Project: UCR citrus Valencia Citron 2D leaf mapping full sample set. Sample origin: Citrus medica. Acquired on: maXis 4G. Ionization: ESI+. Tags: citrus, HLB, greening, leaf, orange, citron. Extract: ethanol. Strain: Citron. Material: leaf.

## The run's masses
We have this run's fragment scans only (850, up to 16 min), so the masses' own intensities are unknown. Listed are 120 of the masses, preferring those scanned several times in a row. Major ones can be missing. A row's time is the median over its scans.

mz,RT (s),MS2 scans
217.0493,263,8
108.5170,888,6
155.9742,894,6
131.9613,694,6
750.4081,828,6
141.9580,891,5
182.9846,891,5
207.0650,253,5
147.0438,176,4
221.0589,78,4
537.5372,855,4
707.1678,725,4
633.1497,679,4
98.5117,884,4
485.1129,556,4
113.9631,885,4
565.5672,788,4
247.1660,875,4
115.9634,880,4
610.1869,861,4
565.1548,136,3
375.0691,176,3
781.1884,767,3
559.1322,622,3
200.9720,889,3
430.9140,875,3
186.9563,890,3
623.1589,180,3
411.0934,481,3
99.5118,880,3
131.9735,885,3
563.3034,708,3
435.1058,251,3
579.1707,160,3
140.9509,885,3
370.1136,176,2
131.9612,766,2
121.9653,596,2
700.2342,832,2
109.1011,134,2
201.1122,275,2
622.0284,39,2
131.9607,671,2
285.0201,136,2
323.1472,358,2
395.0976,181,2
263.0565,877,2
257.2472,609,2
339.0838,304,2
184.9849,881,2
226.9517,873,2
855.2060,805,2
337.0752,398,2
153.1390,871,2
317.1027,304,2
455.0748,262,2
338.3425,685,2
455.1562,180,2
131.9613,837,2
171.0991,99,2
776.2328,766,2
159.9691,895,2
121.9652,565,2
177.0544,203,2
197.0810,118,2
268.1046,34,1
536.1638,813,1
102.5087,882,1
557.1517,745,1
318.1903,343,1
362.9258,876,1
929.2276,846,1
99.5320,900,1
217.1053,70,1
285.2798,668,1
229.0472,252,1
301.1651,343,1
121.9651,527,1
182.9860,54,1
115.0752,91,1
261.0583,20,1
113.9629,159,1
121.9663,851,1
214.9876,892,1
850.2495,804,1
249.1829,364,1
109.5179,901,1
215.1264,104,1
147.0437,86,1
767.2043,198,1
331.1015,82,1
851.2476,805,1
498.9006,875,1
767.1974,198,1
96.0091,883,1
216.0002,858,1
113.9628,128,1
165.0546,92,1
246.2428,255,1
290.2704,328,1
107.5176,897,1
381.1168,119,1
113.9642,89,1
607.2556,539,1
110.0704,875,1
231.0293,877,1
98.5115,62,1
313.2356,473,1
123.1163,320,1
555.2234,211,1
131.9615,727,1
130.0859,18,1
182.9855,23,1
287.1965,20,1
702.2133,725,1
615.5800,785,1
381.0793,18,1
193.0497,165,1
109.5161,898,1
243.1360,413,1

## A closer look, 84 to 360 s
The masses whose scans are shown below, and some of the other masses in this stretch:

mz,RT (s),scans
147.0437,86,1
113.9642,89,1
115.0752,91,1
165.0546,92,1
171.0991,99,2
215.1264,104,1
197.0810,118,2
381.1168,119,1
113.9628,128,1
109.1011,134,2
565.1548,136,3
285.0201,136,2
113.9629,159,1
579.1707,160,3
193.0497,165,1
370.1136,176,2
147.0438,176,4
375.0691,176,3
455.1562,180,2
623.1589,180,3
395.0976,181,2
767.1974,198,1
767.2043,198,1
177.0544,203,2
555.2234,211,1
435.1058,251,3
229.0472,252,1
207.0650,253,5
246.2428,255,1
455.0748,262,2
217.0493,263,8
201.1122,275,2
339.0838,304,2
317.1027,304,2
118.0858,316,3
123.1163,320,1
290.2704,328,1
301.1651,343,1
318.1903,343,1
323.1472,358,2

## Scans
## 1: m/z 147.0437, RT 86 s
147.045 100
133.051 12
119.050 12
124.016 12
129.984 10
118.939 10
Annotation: Tentative composition C9H7O2+.

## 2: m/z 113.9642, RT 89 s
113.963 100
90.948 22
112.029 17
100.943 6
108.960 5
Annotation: Likely inorganic or metal-containing ion. A better scan would help confirm this. Estimated probability 0.76.

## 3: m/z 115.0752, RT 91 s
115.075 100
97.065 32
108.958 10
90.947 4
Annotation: Tentative composition C6H11O2+. Estimated probability 0.81.
Peak formulas, by exact mass:
  m/z 115.075 C6H11O2+ precursor
  m/z 97.065 C6H9O+ loss of H2O

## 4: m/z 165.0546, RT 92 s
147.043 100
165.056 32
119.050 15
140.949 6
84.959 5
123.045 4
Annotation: Tentative composition C9H9O3+. Estimated probability 0.86. Class: Cinnamic acids and derivatives.
Peak formulas, by exact mass:
  m/z 165.056 C9H9O3+ precursor
  m/z 147.043 C9H7O2+ loss of H2O
  m/z 119.050 C8H7O+ loss of CH2O2

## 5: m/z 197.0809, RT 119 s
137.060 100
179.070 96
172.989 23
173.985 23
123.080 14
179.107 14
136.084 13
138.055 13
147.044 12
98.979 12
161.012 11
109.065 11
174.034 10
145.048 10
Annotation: C10H13O4+; most likely C10H12O4 as [M+H]+. No structure assigned. Estimated probability 0.90.
Peak formulas, by exact mass:
  m/z 179.070 C10H11O3+ loss of H2O
  m/z 147.044 C9H7O2+
  m/z 145.048 C6H9O4+ loss of C4H4
  m/z 137.060 C8H9O2+ loss of C2H4O2
  m/z 123.080 C8H11O+ loss of C2H2O3
  m/z 109.065 C7H9O+ loss of C3H4O3

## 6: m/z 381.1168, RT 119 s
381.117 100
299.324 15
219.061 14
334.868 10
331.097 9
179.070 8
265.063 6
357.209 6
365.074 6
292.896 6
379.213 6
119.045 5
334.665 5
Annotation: Tentative composition C16H22NaO9+. A better scan would help confirm this.

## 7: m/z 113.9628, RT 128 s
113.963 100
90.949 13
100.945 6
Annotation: Reads as iron adduct ion (FeC2H4NO+). A better scan would help confirm this. Estimated probability 0.92.

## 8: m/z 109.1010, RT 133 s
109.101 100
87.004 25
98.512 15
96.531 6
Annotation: Tentative composition C8H13+. A better scan would help confirm this.

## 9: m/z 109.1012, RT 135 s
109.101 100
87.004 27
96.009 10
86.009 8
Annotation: Tentative composition C8H13+. A better scan would help confirm this.

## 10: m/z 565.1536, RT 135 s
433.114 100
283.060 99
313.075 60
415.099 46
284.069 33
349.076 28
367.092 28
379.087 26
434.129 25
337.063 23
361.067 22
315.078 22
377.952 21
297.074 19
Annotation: C26H29O14+; most likely C26H28O14 as [M+H]+. No structure assigned. Estimated probability 0.99.
Peak formulas, by exact mass:
  m/z 433.114 C21H21O10+ loss of C5H8O4
  m/z 415.099 C21H19O9+ loss of C5H10O5
  m/z 379.087 C14H19O12+ loss of C12H10O2
  m/z 349.076 C13H17O11+
  m/z 337.063 C8H17O14+
  m/z 313.075 C10H17O11+
  m/z 297.074 C17H13O5+
  m/z 283.060 C16H11O5+

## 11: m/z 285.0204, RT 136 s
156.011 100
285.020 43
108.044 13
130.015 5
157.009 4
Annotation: Tentatively Sulfaclozine, Nc1ccc(S(=O)(=O)Nc2cncc(Cl)n2)cc1 (C10H9ClN4O2S, [M+H]+). Estimated probability 0.58. Class: Benzene and substituted derivatives.
Peak formulas, by exact mass:
  m/z 285.020 C10H10ClN4O2S+ precursor
  m/z 156.011 C6H6NO2S+ loss of C4H4ClN3
  m/z 108.044 C6H6NO+ loss of C4H4ClN3OS
Chance of each structure for C10H9ClN4O2S [M+H]+:
  Sulfaclozine, Nc1ccc(S(=O)(=O)Nc2cncc(Cl)n2)cc1 (0.58)
  Sulfachloropyridazine, Nc1ccc(S(=O)(=O)Nc2ccc(Cl)nn2)cc1 (0.35)
  sulfachlorpyrazine, Nc1ccc(S(=O)(=O)Nc2cnc(Cl)cn2)cc1 (0.03)
  something else (0.04)

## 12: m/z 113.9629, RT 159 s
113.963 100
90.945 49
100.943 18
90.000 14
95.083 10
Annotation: Reads as iron adduct ion (FeC2H4NO+). A better scan would help confirm this. Estimated probability 0.91.

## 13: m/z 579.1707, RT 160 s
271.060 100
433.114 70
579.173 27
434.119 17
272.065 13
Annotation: [M+H]+ of C27H30O14; a weak lead is Isorhoifolin, CC1OC(OCC2OC(Oc3cc(O)c4c(=O)cc(-c5ccc(O)cc5)oc4c3)C(O)C(O)C2O)C(O)C(O)C1O or something close to it. Estimated probability 0.68.
Peak formulas, by exact mass:
  m/z 579.173 C27H31O14+ precursor
  m/z 433.114 C21H21O10+ loss of C6H10O4
  m/z 271.060 C15H11O5+

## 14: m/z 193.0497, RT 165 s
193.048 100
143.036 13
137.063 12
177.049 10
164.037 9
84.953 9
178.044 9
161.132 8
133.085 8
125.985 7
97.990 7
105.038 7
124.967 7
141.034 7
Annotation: Tentative composition C10H9O4+. A better scan would help confirm this.

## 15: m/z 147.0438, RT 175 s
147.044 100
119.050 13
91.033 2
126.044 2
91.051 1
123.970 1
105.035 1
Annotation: The ion is C9H7O2+. Estimated probability 0.99.
Peak formulas, by exact mass:
  m/z 147.044 C9H7O2+ precursor
  m/z 119.050 C8H7O+ loss of CO

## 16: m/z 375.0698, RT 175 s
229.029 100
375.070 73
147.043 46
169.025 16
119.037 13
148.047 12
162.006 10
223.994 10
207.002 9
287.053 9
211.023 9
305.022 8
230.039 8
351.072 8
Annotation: Tentative composition C16H16NaO9+. A better scan would help confirm this.

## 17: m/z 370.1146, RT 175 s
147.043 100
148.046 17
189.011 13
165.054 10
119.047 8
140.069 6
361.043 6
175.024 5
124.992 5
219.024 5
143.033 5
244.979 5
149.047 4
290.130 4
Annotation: C16H20NO9+; most likely C16H16O9 as [M+NH4]+. No structure assigned. Estimated probability 0.75.
Peak formulas, by exact mass:
  m/z 175.024 C6H7O6+ loss of C10H13NO3
  m/z 165.054 C9H9O3+
  m/z 147.043 C9H7O2+
  m/z 143.033 C6H7O4+
Chance of each structure for C16H16O9 [M+NH4]+:
  COC(=O)CC(C(=O)O)C(OC(=O)C=Cc1ccc(O)cc1)C(=O)O (0.13)
  COC(=O)C(CC(=O)O)C(OC(=O)C=Cc1ccc(O)cc1)C(=O)O (in silico) (0.05)
  something else (0.82)

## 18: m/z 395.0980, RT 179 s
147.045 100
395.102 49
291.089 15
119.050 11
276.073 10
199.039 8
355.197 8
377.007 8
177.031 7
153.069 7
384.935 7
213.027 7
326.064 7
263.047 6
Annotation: Tentative composition C18H19O10+. A better scan would help confirm this.

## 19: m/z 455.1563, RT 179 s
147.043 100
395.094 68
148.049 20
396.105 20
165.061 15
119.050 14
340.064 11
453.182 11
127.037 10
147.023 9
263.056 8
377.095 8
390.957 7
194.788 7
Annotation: Tentative composition C21H27O11+. A better scan would help confirm this. Estimated probability 0.81.
Peak formulas, by exact mass:
  m/z 395.094 C18H19O10+ loss of C3H8O
  m/z 263.056 C13H11O6+ loss of C8H16O5
  m/z 147.043 C9H7O2+
  m/z 119.050 C8H7O+

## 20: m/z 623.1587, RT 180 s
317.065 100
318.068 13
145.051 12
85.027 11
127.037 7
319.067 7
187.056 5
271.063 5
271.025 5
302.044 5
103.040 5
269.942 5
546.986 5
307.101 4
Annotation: C28H31O16+; most likely C28H30O16 as [M+H]+. No structure assigned. A better scan would help confirm this. Estimated probability 0.70.
Peak formulas, by exact mass:
  m/z 319.067 C12H15O10+
  m/z 317.065 C16H13O7+
  m/z 307.101 C12H19O9+
  m/z 271.063 C8H15O10+
  m/z 85.027 C4H5O2+

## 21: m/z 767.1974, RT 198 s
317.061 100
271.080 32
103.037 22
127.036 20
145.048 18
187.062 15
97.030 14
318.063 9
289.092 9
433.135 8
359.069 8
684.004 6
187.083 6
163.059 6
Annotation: Tentative composition C34H39O20+. A better scan would help confirm this. Estimated probability 0.78.
Peak formulas, by exact mass:
  m/z 433.135 C18H25O12+
  m/z 289.092 C12H17O8+
  m/z 271.080 C12H15O7+
  m/z 163.059 C6H11O5+
  m/z 145.048 C6H9O4+

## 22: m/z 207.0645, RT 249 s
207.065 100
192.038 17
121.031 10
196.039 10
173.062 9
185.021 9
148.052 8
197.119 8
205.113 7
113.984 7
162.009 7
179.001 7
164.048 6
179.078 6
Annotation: Tentative composition C11H11O4+.

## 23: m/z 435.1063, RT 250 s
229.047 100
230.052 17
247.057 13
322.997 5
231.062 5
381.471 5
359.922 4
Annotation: The ion is C22H20NaO8+. Estimated probability 0.99.
Peak formulas, by exact mass:
  m/z 247.057 C11H12NaO5+ loss of C11H8O3
  m/z 231.062 C11H12NaO4+

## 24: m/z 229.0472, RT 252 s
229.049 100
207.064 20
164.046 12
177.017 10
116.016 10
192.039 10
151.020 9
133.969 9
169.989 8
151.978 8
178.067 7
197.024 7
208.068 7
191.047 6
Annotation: The ion is C11H10NaO4+. This ion alone may not settle the call.

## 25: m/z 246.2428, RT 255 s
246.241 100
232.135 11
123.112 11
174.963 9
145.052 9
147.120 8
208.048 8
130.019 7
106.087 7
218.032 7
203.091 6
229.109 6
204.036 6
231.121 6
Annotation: Tentative composition C14H32NO2+.

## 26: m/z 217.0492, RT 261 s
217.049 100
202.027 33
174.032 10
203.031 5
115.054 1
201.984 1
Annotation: [M+H]+ of Bergapten (C12H8O4); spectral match. o1ccc2c(OC)c3ccc(=O)oc3cc12 Could also be Isobergaptene (COc1cc2occc2c2oc(=O)ccc12).
Peak formulas, by exact mass:
  m/z 217.049 C12H9O4+ precursor
  m/z 115.054 C9H7+ loss of C3H2O4

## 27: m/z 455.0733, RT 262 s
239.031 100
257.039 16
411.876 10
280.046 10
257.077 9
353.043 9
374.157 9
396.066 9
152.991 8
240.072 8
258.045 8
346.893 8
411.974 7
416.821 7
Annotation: Elutes with scan 26, and together they fit one molecule, C12H8O4, as [M+H]+ there and [2M+Na]+ here. The ion is then C24H16NaO8+.
Peak formulas, by exact mass:
  m/z 239.031 C12H8NaO4+

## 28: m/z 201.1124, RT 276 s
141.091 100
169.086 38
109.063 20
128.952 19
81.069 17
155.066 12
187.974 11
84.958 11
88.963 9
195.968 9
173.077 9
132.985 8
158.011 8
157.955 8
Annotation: C10H17O4+; most likely C10H16O4 as [M+H]+. No structure assigned. Estimated probability 0.83.
Peak formulas, by exact mass:
  m/z 169.086 C9H13O3+ loss of CH4O
  m/z 141.091 C8H13O2+ loss of C2H4O2
  m/z 81.069 C6H9+ loss of C4H8O4
Chance of each structure for C10H16O4 [M+H]+:
  COC(=O)CC1C(C(=O)OC)C1(C)C (0.05)
  dimethyl cyclohexanedicarboxylate, COC(=O)C1CCC(C(=O)OC)CC1 (0.05)
  something else (0.90)

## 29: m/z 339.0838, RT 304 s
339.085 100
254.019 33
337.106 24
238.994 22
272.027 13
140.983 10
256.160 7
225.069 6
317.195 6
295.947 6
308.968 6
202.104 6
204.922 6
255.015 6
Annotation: C17H16NaO6+; most likely C17H16O6 as [M+Na]+. No structure assigned.

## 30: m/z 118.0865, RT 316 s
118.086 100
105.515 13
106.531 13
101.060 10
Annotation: The ion is C5H12NO2+. A better scan would help confirm this.

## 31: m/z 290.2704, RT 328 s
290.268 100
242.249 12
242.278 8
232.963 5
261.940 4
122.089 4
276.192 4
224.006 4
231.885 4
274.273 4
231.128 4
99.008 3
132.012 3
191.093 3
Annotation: Tentative composition C16H36NO3+. A better scan would help confirm this.

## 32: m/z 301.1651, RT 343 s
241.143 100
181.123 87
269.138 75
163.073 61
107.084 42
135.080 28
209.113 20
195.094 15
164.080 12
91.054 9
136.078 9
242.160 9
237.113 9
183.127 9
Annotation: Tentative composition C15H25O6+. This ion alone may not settle the call. Estimated probability 0.84.
Peak formulas, by exact mass:
  m/z 269.138 C14H21O5+ loss of CH4O
  m/z 241.143 C13H21O4+ loss of C2H4O2
  m/z 237.113 C13H17O4+
  m/z 181.123 C11H17O2+ loss of C4H8O4
  m/z 135.080 C9H11O+ loss of C6H14O5
  m/z 91.054 C7H7+

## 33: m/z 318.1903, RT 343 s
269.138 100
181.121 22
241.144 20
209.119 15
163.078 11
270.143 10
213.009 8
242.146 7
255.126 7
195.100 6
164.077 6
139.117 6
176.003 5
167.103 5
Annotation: C15H28NO6+; most likely C15H24O6 as [M+NH4]+. No structure assigned. A better scan would help confirm this. Estimated probability 0.92.
Peak formulas, by exact mass:
  m/z 269.138 C14H21O5+
  m/z 241.144 C13H21O4+ loss of C2H7NO2
  m/z 181.121 C11H17O2+ loss of C4H11NO4

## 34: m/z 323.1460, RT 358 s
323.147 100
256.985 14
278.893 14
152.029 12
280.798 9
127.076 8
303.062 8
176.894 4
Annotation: Tentative composition C15H24NaO6+. This ion alone may not settle the call.

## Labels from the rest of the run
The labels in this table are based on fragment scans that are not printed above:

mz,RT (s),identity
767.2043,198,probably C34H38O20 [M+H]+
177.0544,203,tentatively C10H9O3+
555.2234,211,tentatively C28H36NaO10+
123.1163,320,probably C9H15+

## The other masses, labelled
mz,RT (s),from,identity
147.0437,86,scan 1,tentatively C9H7O2+
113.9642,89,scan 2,probably an inorganic or metal-containing ion
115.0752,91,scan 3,tentatively C6H11O2+
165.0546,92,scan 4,tentatively C9H9O3+
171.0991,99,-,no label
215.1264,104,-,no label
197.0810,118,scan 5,probably C10H12O4 [M+H]+
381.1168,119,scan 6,tentatively C16H22NaO9+
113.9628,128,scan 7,probably an iron adduct ion
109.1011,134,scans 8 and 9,tentatively C8H13+
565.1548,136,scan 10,probably C26H28O14 [M+H]+
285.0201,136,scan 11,"tentatively Sulfaclozine, C10H9ClN4O2S [M+H]+, often an added standard"
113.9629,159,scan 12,probably an iron adduct ion
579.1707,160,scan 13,"tentatively Isorhoifolin or an isomer, C27H30O14 [M+H]+"
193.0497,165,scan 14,tentatively C10H9O4+
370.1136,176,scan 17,probably C16H16O9 [M+NH4]+
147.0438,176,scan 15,C9H7O2+
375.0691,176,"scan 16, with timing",probably [M+Na]+ of the molecule that gives 370.1136 (C16H16O9)
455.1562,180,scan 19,tentatively C21H27O11+
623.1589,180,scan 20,probably C28H30O16 [M+H]+
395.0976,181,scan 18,tentatively C18H19O10+
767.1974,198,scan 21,tentatively C34H39O20+
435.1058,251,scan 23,C22H20NaO8+
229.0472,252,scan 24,probably C11H10NaO4+
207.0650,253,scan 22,tentatively C11H11O4+
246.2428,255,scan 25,tentatively C14H32NO2+
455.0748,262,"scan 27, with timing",probably [2M+Na]+ of the molecule that gives 217.0493 (putatively Bergapten or an isomer)
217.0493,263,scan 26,"putatively Bergapten or an isomer, C12H8O4 [M+H]+"
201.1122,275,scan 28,probably C10H16O4 [M+H]+
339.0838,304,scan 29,probably C17H16O6 [M+Na]+
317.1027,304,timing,probably [M+H]+ of the molecule that gives 339.0838 (C17H16O6)
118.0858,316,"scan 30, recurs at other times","probably C5H12NO2+ (perhaps background, or a peak's tail)"
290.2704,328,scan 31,tentatively C16H36NO3+
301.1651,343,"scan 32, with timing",probably [M+H]+ of the molecule that gives 318.1903 (C15H24O6)
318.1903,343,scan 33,probably C15H24O6 [M+NH4]+
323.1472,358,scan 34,tentatively C15H24NaO6+

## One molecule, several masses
- At 176 s, 2 masses probably come from one molecule, C16H16O9: 370.1136 [M+NH4]+ and 375.0691 [M+Na]+.
- At 263 s, 2 masses probably come from one molecule, putatively Bergapten or an isomer (C12H8O4): 217.0493 [M+H]+ and 455.0748 [2M+Na]+.
- At 304 s, 2 masses probably come from one molecule, C17H16O6: 339.0838 [M+Na]+ and 317.1027 [M+H]+.
- At 343 s, 2 masses probably come from one molecule, C15H24O6: 318.1903 [M+NH4]+ and 301.1651 [M+H]+.